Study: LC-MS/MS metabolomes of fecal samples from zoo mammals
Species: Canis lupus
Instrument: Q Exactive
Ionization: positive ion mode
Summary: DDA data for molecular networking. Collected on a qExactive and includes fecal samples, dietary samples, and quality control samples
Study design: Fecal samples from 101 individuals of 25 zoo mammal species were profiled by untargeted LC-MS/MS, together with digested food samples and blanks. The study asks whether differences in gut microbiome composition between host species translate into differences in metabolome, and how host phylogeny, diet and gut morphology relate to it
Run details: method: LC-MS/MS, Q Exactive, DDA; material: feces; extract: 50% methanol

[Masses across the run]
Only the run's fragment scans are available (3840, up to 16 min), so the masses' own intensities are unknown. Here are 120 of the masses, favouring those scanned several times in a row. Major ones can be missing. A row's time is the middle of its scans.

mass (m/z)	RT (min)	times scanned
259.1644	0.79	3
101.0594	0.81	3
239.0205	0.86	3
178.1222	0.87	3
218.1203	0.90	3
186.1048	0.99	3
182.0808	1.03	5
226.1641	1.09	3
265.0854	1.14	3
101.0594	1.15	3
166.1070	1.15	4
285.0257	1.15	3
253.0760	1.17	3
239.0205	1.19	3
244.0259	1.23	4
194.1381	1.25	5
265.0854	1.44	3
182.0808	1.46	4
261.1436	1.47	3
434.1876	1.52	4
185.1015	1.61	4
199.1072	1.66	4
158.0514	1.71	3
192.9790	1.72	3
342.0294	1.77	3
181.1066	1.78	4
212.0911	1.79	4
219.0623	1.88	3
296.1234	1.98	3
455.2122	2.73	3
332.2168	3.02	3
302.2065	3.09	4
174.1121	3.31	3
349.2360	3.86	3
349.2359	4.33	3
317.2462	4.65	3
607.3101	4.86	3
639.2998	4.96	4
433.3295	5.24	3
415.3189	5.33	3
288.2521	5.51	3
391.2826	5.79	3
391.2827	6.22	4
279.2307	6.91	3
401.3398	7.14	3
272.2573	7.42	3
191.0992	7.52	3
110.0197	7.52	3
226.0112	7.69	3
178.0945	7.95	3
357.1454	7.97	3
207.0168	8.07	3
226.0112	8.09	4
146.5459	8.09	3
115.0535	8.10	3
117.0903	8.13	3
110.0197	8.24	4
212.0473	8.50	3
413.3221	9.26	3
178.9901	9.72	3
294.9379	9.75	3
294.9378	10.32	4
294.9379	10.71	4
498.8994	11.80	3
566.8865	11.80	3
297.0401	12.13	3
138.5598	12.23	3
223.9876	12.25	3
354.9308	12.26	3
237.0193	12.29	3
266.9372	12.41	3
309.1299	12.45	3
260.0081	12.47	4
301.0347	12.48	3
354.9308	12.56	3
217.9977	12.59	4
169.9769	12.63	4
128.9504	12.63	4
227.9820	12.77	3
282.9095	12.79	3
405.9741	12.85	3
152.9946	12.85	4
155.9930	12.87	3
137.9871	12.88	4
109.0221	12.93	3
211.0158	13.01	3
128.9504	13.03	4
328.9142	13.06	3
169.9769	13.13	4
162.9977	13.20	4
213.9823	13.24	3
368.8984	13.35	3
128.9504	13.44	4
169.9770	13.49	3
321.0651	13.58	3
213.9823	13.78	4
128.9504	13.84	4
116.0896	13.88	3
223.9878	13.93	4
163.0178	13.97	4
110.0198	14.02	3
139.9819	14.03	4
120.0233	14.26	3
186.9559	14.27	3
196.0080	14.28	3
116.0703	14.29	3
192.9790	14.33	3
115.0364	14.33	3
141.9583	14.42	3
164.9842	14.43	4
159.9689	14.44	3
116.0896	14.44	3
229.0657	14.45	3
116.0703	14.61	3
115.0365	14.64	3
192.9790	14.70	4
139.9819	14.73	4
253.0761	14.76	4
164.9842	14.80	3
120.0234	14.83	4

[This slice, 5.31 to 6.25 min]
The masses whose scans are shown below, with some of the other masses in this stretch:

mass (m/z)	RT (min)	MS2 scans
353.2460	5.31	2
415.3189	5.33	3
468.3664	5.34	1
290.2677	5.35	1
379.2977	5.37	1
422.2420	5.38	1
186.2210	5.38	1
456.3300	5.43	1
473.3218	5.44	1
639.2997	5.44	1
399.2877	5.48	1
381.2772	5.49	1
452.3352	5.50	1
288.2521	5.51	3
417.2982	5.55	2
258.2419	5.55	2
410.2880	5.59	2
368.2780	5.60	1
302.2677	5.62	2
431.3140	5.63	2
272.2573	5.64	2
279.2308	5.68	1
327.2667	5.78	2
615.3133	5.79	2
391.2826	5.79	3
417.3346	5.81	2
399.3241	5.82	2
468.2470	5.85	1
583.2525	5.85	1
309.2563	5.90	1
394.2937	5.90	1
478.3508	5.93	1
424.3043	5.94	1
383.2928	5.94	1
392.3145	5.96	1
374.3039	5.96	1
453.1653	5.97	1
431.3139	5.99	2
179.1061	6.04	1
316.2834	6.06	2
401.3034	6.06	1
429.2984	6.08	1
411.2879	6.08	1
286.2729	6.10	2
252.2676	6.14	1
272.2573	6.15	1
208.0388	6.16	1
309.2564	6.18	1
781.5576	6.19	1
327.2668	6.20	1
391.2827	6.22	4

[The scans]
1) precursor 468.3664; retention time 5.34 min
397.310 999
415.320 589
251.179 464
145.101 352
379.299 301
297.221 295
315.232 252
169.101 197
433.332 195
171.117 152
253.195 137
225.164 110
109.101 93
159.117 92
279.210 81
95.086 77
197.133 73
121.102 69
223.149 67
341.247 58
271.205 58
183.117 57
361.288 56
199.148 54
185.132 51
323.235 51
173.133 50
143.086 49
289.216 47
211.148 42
Ion C27H50NO5+, likely [M+NH4]+ of C27H46O5; structure open. Confidence 0.95.
Peak formulas, by exact mass: 95.086 C7H11+; 109.101 C8H13+; 121.102 C9H13+; 143.086 C11H11+; 145.101 C11H13+; 159.117 C12H15+; 169.101 C13H13+; 171.117 C13H15+; 173.133 C13H17+; 183.117 C14H15+; 185.132 C14H17+; 197.133 C15H17+; 199.148 C15H19+; 211.148 C16H19+; 223.149 C17H19+; 225.164 C17H21+; 251.179 C19H23+; 253.195 C19H25+; 379.299 C27H39O+; 397.310 C27H41O2+; 415.320 C27H43O3+ (2 H2O + NH3 lost); 433.332 C27H45O4+ (H2O + NH3 lost)

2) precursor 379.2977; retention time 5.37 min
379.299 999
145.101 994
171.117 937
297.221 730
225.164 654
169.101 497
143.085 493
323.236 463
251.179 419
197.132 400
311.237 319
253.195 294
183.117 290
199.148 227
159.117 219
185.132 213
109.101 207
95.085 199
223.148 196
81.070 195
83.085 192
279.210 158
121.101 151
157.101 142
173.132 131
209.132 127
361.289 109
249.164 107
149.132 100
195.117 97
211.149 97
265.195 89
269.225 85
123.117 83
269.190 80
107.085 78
Ion formula C27H39O+; adduct and structure open. Confidence 1.00. Class: Steroids and steroid derivatives.
Peak formulas, by exact mass: 81.070 C6H9+; 83.085 C6H11+; 95.085 C7H11+; 107.085 C8H11+; 109.101 C8H13+; 121.101 C9H13+; 123.117 C9H15+; 143.085 C11H11+; 145.101 C11H13+; 149.132 C11H17+; 157.101 C12H13+; 159.117 C12H15+; 169.101 C13H13+; 171.117 C13H15+; 173.132 C13H17+; 183.117 C14H15+ (C13H24O lost); 185.132 C14H17+ (C13H22O lost); 195.117 C15H15+ (C12H24O lost); 197.132 C15H17+ (C12H22O lost); 199.148 C15H19+ (C12H20O lost); 209.132 C16H17+ (C11H22O lost); 223.148 C17H19+ (C10H20O lost); 225.164 C17H21+ (C10H18O lost); 249.164 C19H21+ (C8H18O lost); 251.179 C19H23+ (C8H16O lost); 253.195 C19H25+ (C8H14O lost); 265.195 C20H25+ (C7H14O lost); 269.190 C19H25O+ (C8H14 lost); 279.210 C21H27+ (C6H12O lost); 297.221 C21H29O+ (C6H10 lost); 311.237 C22H31O+ (C5H8 lost); 323.236 C23H31O+ (C4H8 lost); 361.289 C27H37+ (H2O lost); 379.299 C27H39O+ precursor

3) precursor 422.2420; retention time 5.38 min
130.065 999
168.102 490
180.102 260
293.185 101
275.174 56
Ion C25H32N3O3+, likely [M+H]+ of C25H31N3O3; structure open. Confidence 0.89.
Peak formulas, by exact mass: 130.065 C9H8N+; 168.102 C9H14NO2+; 180.102 C10H14NO2+; 275.174 C16H23N2O2+ (C9H9NO lost)

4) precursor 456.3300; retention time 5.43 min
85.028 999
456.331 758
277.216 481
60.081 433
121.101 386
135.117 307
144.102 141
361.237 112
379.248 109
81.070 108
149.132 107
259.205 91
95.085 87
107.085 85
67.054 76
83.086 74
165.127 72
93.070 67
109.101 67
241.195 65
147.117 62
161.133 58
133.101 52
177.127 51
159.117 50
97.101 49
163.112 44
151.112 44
Level 3: CAR 18:2;O2 | C25H45NO6 | [M+H]+.
Peak formulas, by exact mass: 60.081 C3H10N+; 67.054 C5H7+; 81.070 C6H9+; 83.086 C6H11+; 85.028 C4H5O2+; 93.070 C7H9+; 95.085 C7H11+; 97.101 C7H13+; 107.085 C8H11+; 109.101 C8H13+; 121.101 C9H13+; 133.101 C10H13+; 135.117 C10H15+; 144.102 C7H14NO2+; 147.117 C11H15+; 149.132 C11H17+; 151.112 C10H15O+; 159.117 C12H15+; 161.133 C12H17+; 163.112 C11H15O+; 165.127 C11H17O+; 177.127 C12H17O+; 241.195 C18H25+; 277.216 C18H29O2+ (C7H17NO4 lost); 361.237 C22H33O4+; 379.248 C22H35O5+; 456.331 C25H46NO6+ precursor

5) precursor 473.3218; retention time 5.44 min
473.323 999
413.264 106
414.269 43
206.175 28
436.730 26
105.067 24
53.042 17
Ion formula C27H46NaO5+; adduct and structure open. Another ion of the same compound would help confirm this.

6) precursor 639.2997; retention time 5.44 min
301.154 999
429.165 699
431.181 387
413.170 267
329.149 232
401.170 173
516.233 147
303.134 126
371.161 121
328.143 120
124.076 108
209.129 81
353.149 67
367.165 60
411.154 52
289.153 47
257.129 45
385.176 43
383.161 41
Ion formula probably C33H43N4O9+. Another ion of the same compound would help confirm this. Confidence 0.66.
Peak formulas, by exact mass: 124.076 C7H10NO+; 209.129 C11H17N2O2+; 257.129 C15H17N2O2+; 301.154 C17H21N2O3+; 303.134 C16H19N2O4+; 329.149 C18H21N2O4+; 353.149 C20H21N2O4+; 367.165 C21H23N2O4+; 371.161 C20H23N2O5+; 383.161 C21H23N2O5+; 385.176 C21H25N2O5+; 401.170 C21H25N2O6+; 411.154 C22H23N2O6+; 413.170 C22H25N2O6+; 429.165 C22H25N2O7+; 431.181 C22H27N2O7+; 516.233 C26H34N3O8+ (C7H9NO lost)

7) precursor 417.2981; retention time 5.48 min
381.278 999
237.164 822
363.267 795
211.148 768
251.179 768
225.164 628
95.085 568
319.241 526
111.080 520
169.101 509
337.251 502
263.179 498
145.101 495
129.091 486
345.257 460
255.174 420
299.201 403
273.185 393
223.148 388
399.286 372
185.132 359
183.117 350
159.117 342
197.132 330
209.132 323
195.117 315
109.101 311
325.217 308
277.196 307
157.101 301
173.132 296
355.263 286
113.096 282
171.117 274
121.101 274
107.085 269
Ion formula probably C26H41O4+. Confidence 0.88.
Peak formulas, by exact mass: 95.085 C7H11+; 107.085 C8H11+; 109.101 C8H13+; 111.080 C7H11O+; 113.096 C7H13O+; 121.101 C9H13+; 129.091 C7H13O2+; 145.101 C11H13+; 157.101 C12H13+; 159.117 C12H15+; 169.101 C13H13+; 171.117 C13H15+; 173.132 C13H17+; 183.117 C14H15+; 185.132 C14H17+; 195.117 C15H15+; 197.132 C15H17+; 209.132 C16H17+; 211.148 C16H19+; 223.148 C17H19+; 225.164 C17H21+ (C9H20O4 lost); 255.174 C18H23O+ (C8H18O3 lost); 273.185 C18H25O2+ (C8H16O2 lost); 299.201 C20H27O2+ (C6H14O2 lost); 319.241 C24H31+; 337.251 C24H33O+; 345.257 C26H33+; 355.263 C24H35O2+ (C2H6O2 lost); 363.267 C26H35O+ (3 H2O lost); 381.278 C26H37O2+ (2 H2O lost)

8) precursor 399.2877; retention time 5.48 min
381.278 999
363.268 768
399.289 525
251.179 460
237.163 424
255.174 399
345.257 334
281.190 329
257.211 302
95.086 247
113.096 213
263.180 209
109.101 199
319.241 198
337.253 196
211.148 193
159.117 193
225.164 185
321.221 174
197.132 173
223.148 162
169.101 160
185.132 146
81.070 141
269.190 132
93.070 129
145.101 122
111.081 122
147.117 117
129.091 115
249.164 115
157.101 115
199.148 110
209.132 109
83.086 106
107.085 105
Ion formula C26H39O3+; adduct and structure open. Confidence 1.00.
Peak formulas, by exact mass: 81.070 C6H9+; 83.086 C6H11+; 93.070 C7H9+; 95.086 C7H11+; 107.085 C8H11+; 109.101 C8H13+; 111.081 C7H11O+; 113.096 C7H13O+; 129.091 C7H13O2+; 145.101 C11H13+; 147.117 C11H15+; 157.101 C12H13+; 159.117 C12H15+; 169.101 C13H13+; 185.132 C14H17+; 197.132 C15H17+; 199.148 C15H19+; 209.132 C16H17+ (C10H22O3 lost); 211.148 C16H19+ (C10H20O3 lost); 223.148 C17H19+ (C9H20O3 lost); 225.164 C17H21+ (C9H18O3 lost); 237.163 C18H21+ (C8H18O3 lost); 251.179 C19H23+ (C7H16O3 lost); 255.174 C18H23O+ (C8H16O2 lost); 257.211 C15H29O3+ (C11H10 lost); 269.190 C19H25O+ (C7H14O2 lost); 281.190 C20H25O+ (C6H14O2 lost); 319.241 C24H31+; 321.221 C23H29O+; 337.253 C24H33O+ (C2H6O2 lost); 345.257 C26H33+ (3 H2O lost); 363.268 C26H35O+ (2 H2O lost); 381.278 C26H37O2+ (H2O lost); 399.289 C26H39O3+ precursor

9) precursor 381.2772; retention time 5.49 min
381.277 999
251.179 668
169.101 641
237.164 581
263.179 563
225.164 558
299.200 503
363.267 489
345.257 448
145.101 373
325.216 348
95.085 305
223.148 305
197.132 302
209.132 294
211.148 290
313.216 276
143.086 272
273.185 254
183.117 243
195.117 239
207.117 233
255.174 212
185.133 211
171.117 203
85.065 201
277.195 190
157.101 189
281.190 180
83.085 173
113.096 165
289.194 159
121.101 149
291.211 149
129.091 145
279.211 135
Ion formula probably C26H37O2+. Confidence 0.87.
Peak formulas, by exact mass: 83.085 C6H11+; 85.065 C5H9O+; 95.085 C7H11+; 113.096 C7H13O+; 121.101 C9H13+; 129.091 C7H13O2+; 143.086 C11H11+; 145.101 C11H13+; 157.101 C12H13+; 169.101 C13H13+; 171.117 C13H15+; 183.117 C14H15+ (C12H22O2 lost); 185.133 C14H17+ (C12H20O2 lost); 195.117 C15H15+ (C11H22O2 lost); 197.132 C15H17+ (C11H20O2 lost); 207.117 C16H15+ (C10H22O2 lost); 209.132 C16H17+ (C10H20O2 lost); 211.148 C16H19+ (C10H18O2 lost); 223.148 C17H19+ (C9H18O2 lost); 225.164 C17H21+ (C9H16O2 lost); 237.164 C18H21+ (C8H16O2 lost); 251.179 C19H23+ (C7H14O2 lost); 255.174 C18H23O+ (C8H14O lost); 263.179 C20H23+ (C6H14O2 lost); 273.185 C18H25O2+ (C8H12 lost); 277.195 C21H25+ (C5H12O2 lost); 279.211 C21H27+ (C5H10O2 lost); 281.190 C20H25O+ (C6H12O lost); 291.211 C22H27+ (C4H10O2 lost); 299.200 C20H27O2+ (C6H10 lost); 313.216 C21H29O2+ (C5H8 lost); 325.216 C22H29O2+ (C4H8 lost); 345.257 C26H33+ (2 H2O lost); 363.267 C26H35O+ (H2O lost); 381.277 C26H37O2+ precursor

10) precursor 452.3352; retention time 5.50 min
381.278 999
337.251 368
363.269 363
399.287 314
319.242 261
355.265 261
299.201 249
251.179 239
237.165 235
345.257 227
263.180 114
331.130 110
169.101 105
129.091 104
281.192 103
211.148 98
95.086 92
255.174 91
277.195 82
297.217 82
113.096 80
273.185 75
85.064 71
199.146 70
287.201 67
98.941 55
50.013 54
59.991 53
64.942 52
Ion C26H46NO5+, likely [M+NH4]+ of C26H42O5; structure open.

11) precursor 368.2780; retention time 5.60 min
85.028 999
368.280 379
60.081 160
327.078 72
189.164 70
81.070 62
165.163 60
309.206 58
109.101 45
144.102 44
Level 3: CAR 14:2 | C21H37NO4 | [M+H]+.
Peak formulas, by exact mass: 60.081 C3H10N+; 81.070 C6H9+; 85.028 C4H5O2+; 109.101 C8H13+; 144.102 C7H14NO2+; 165.163 C12H21+; 189.164 C14H21+ (C7H17NO4 lost); 309.206 C18H29O4+ (C3H9N lost); 368.280 C21H38NO4+ precursor

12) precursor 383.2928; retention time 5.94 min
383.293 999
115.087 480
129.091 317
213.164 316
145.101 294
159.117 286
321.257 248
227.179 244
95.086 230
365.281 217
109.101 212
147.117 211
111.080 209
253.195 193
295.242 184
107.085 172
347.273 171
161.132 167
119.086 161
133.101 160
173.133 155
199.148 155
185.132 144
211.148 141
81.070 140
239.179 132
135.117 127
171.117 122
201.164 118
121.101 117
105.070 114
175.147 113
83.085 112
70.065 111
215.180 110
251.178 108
Neutral losses: 2 H2O to 347.273. Low-mass fragments fit 173.133 C13H17+, 171.117 C13H15+, 161.132 C12H17+, 159.117 C12H15+, 147.117 C11H15+, 145.101 C11H13+, 135.117 C10H15+, 133.101 C10H13+, 129.091 C7H13O2+, 121.101 C9H13+, 119.086 C9H11+, 115.087 C5H11N2O+, 111.080 C7H11O+, 109.101 C8H13+, 107.085 C8H11+, 105.070 C8H9+, 95.086 C7H11+, 83.085 C6H11+, 81.070 C6H9+, 70.065 C4H8N+. No formula scored well. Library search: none.

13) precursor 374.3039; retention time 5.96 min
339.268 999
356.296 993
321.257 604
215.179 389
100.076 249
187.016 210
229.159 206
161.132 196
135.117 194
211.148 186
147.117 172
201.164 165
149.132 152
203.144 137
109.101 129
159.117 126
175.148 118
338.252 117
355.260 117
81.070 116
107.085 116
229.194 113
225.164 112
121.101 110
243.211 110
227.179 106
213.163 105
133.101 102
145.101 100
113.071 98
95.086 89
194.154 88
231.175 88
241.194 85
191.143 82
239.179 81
Ion formula probably C24H40NO2+. Confidence 0.70.
Structure candidates, most likely first: CC(CCC(N)=O)C1CCC2C3CC=C4CC(O)CCC4(C)C3CCC12C as [M+H]+, p=18%; CC(CCC(N)=O)C1CCC2C3C(O)CC4CC(O)CCC4(C)C3CCC12C as [M+H-H2O]+, p=5%; CC(CCC(N)=O)C1CCC2C3CC(O)C4CC(O)CCC4(C)C3CCC12C as [M+H-H2O]+ (in silico), p=4%; other, p=73%
Peak formulas, by exact mass: 81.070 C6H9+; 95.086 C7H11+; 100.076 C5H10NO+; 107.085 C8H11+; 109.101 C8H13+; 121.101 C9H13+; 133.101 C10H13+; 135.117 C10H15+; 145.101 C11H13+; 147.117 C11H15+; 149.132 C11H17+; 159.117 C12H15+; 161.132 C12H17+; 175.148 C13H19+ (C11H21NO2 lost); 191.143 C13H19O+ (C11H21NO lost); 194.154 C12H20NO+ (C12H20O lost); 201.164 C15H21+ (C9H19NO2 lost); 213.163 C16H21+ (C8H19NO2 lost); 215.179 C16H23+ (C8H17NO2 lost); 227.179 C17H23+ (C7H17NO2 lost); 229.159 C16H21O+ (C8H19NO lost); 229.194 C17H25+ (C7H15NO2 lost); 231.175 C16H23O+ (C8H17NO lost); 241.194 C18H25+ (C6H15NO2 lost); 243.211 C18H27+ (C6H13NO2 lost); 321.257 C24H33+ (2 H2O + NH3 lost); 339.268 C24H35O+ (H2O + NH3 lost)

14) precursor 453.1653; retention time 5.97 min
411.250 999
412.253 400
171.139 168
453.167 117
Ion formula probably C24H30KO6+. Another ion of the same compound would help confirm this. Some main peaks are unassigned, so the spectrum may be mixed.

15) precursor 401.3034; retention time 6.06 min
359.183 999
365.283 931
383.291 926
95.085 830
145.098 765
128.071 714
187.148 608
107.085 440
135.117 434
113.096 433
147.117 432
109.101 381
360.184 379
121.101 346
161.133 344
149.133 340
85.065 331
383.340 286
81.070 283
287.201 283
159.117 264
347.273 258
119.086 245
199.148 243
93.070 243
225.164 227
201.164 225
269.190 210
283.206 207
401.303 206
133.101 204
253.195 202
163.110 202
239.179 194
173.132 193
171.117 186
Ion formula C26H41O3+; adduct and structure open. Confidence 0.99.
Structure candidates for C26H40O3 [M+H]+, most likely first: Inecalcitol, CC(CC#CC(C)(C)O)C1CCC2C(=CC=C3CC(O)CC(O)C3)CCCC21C, p=27%; CC(=O)C12CCCCC1CC1C3CC(C)C4(O)CC(=O)CCC4(C)C3CCC12C, p=4%; other, p=69%
Peak formulas, by exact mass: 81.070 C6H9+; 85.065 C5H9O+; 93.070 C7H9+; 95.085 C7H11+; 107.085 C8H11+; 109.101 C8H13+; 113.096 C7H13O+; 119.086 C9H11+; 121.101 C9H13+; 133.101 C10H13+; 135.117 C10H15+; 147.117 C11H15+; 149.133 C11H17+; 159.117 C12H15+; 161.133 C12H17+; 171.117 C13H15+; 173.132 C13H17+; 187.148 C14H19+; 199.148 C15H19+; 201.164 C15H21+; 225.164 C17H21+ (C9H20O3 lost); 239.179 C18H23+ (C8H18O3 lost); 253.195 C19H25+ (C7H16O3 lost); 269.190 C19H25O+ (C7H16O2 lost); 283.206 C20H27O+ (C6H14O2 lost); 287.201 C19H27O2+ (C7H14O lost); 347.273 C26H35+ (3 H2O lost); 365.283 C26H37O+ (2 H2O lost); 401.303 C26H41O3+ precursor

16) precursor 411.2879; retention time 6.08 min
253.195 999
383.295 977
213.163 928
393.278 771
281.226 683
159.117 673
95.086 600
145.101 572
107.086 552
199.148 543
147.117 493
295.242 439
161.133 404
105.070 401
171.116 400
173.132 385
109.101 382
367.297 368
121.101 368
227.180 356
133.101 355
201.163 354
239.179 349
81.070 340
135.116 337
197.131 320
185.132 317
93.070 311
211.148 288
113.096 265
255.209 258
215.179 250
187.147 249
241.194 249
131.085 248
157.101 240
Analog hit: Anhydroscymnol | CC(CCC1OCC1CO)C1CCC2C3C(O)CC4CC(O)CCC4(C)C3CC(O)C12C | [M+H-2H2O]+ | delta -4.0313 | -H4. 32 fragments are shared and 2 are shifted. That gives C27H39O3+. Treat the relationship as a lead only.
Peak formulas, by exact mass: 105.070 C8H9+; 107.086 C8H11+; 109.101 C8H13+; 121.101 C9H13+; 131.085 C10H11+; 133.101 C10H13+; 135.116 C10H15+; 145.101 C11H13+; 147.117 C11H15+; 157.101 C12H13+; 159.117 C12H15+; 161.133 C12H17+; 171.116 C13H15+; 173.132 C13H17+; 185.132 C14H17+; 187.147 C14H19+; 199.148 C15H19+; 201.163 C15H21+; 211.148 C16H19+; 213.163 C16H21+ (C11H18O3 lost); 215.179 C16H23+ (C11H16O3 lost); 227.180 C17H23+ (C10H16O3 lost); 239.179 C18H23+ (C9H16O3 lost); 253.195 C19H25+ (C8H14O3 lost); 281.226 C21H29+ (C6H10O3 lost); 393.278 C27H37O2+ (H2O lost)

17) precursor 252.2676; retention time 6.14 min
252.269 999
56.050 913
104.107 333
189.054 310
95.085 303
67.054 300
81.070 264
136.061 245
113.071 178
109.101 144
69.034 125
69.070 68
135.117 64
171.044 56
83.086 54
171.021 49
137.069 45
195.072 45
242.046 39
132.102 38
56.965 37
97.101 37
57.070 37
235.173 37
Low-mass fragments fit 109.101 C8H13+, 95.085 C7H11+, 83.086 C6H11+, 81.070 C6H9+, 69.070 C5H9+, 67.054 C5H7+, 56.050 C3H6N+. No formula scored well. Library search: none.

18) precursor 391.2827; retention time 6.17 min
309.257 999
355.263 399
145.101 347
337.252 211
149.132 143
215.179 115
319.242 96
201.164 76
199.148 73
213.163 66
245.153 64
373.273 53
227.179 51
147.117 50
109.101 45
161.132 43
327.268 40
C24H38O4, seen as [M+H]+. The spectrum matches 12-Ketolithocholic acid, CC(CCC(=O)O)C1CCC2C3CCC4CC(O)CCC4(C)C3CC(=O)C12C (MSI level 2).
Peak formulas, by exact mass: 109.101 C8H13+; 145.101 C11H13+; 147.117 C11H15+; 149.132 C11H17+; 161.132 C12H17+; 199.148 C15H19+ (C9H20O4 lost); 201.164 C15H21+ (C9H18O4 lost); 213.163 C16H21+ (C8H18O4 lost); 215.179 C16H23+ (C8H16O4 lost); 227.179 C17H23+ (C7H16O4 lost); 245.153 C16H21O2+ (C8H18O2 lost); 309.257 C23H33+; 319.242 C24H31+; 327.268 C23H35O+ (CH2O2 + H2O lost); 337.252 C24H33O+ (3 H2O lost); 355.263 C24H35O2+ (2 H2O lost); 373.273 C24H37O3+ (H2O lost)

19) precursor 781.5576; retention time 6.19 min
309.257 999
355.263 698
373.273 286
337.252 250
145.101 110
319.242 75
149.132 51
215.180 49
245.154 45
Appears at about the same time as scan 18, and together they fit one molecule, C24H38O4, as [M+H]+ there and [2M+H]+ here. Likely 12-Ketolithocholic acid, CC(CCC(=O)O)C1CCC2C3CCC4CC(O)CCC4(C)C3CC(=O)C12C or a close isomer (C24H38O4, [2M+H]+). Another ion of the same compound would help confirm this. Confidence 0.71.
Peak formulas, by exact mass: 145.101 C11H13+; 149.132 C11H17+; 215.180 C16H23+; 245.154 C16H21O2+; 309.257 C23H33+; 319.242 C24H31+; 337.252 C24H33O+; 355.263 C24H35O2+; 373.273 C24H37O3+

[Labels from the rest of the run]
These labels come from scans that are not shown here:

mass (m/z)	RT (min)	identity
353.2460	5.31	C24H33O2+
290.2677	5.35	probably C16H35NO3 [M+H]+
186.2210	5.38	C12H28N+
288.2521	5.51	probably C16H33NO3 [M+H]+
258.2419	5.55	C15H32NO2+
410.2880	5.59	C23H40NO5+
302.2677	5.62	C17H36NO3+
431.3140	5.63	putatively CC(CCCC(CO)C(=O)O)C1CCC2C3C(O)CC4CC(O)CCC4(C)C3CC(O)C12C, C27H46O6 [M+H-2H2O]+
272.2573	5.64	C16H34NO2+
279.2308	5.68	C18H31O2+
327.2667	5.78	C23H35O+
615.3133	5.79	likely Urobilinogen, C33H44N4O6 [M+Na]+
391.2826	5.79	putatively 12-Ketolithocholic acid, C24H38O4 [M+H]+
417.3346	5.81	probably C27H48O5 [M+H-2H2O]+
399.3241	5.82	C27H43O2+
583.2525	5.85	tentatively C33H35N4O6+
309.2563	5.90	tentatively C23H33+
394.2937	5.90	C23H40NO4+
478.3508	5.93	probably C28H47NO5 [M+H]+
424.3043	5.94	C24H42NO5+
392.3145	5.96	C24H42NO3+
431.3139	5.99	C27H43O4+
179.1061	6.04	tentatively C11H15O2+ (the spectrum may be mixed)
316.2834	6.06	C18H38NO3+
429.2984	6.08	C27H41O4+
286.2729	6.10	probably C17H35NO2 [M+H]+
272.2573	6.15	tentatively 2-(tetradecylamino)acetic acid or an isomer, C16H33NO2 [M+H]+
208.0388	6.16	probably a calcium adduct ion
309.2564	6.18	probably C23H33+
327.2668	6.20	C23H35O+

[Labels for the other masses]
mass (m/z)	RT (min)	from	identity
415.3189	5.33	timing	probably [M+H-2H2O]+ of the molecule that gives 468.3664 (C27H46O5)
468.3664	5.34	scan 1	probably C27H46O5 [M+NH4]+
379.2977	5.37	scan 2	C27H39O+
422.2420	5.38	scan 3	probably C25H31N3O3 [M+H]+
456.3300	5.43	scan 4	CAR 18:2;O2, C25H45NO6 [M+H]+
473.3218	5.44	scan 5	probably C27H46NaO5+
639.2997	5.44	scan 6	tentatively C33H43N4O9+
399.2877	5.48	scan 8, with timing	probably [M+H-2H2O]+ of the molecule that gives 452.3352 (C26H42O5)
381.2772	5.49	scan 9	tentatively C26H37O2+
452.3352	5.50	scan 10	probably C26H42O5 [M+NH4]+
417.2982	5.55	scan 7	tentatively C26H41O4+
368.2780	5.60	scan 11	CAR 14:2, C21H37NO4 [M+H]+
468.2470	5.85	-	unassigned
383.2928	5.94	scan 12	unassigned
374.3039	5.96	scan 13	tentatively C24H40NO2+
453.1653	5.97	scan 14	tentatively C24H30KO6+ (the spectrum may be mixed)
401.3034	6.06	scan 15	C26H41O3+
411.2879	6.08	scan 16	C27H39O3+
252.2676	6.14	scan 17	unassigned
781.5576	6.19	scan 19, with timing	probably [2M+H]+ of the molecule that gives 391.2827 (putatively 12-Ketolithocholic acid)
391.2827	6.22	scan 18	putatively 12-Ketolithocholic acid, C24H38O4 [M+H]+

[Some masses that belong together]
- At 5.34 min, 2 masses probably come from one molecule, C27H46O5: 468.3664 [M+NH4]+ and 415.3189 [M+H-2H2O]+.
- At 5.50 min, 2 masses probably come from one molecule, C26H42O5: 452.3352 [M+NH4]+ and 399.2877 [M+H-2H2O]+.
- At 6.22 min, 2 masses probably come from one molecule, putatively 12-Ketolithocholic acid (C24H38O4): 391.2827 [M+H]+ and 781.5576 [2M+H]+.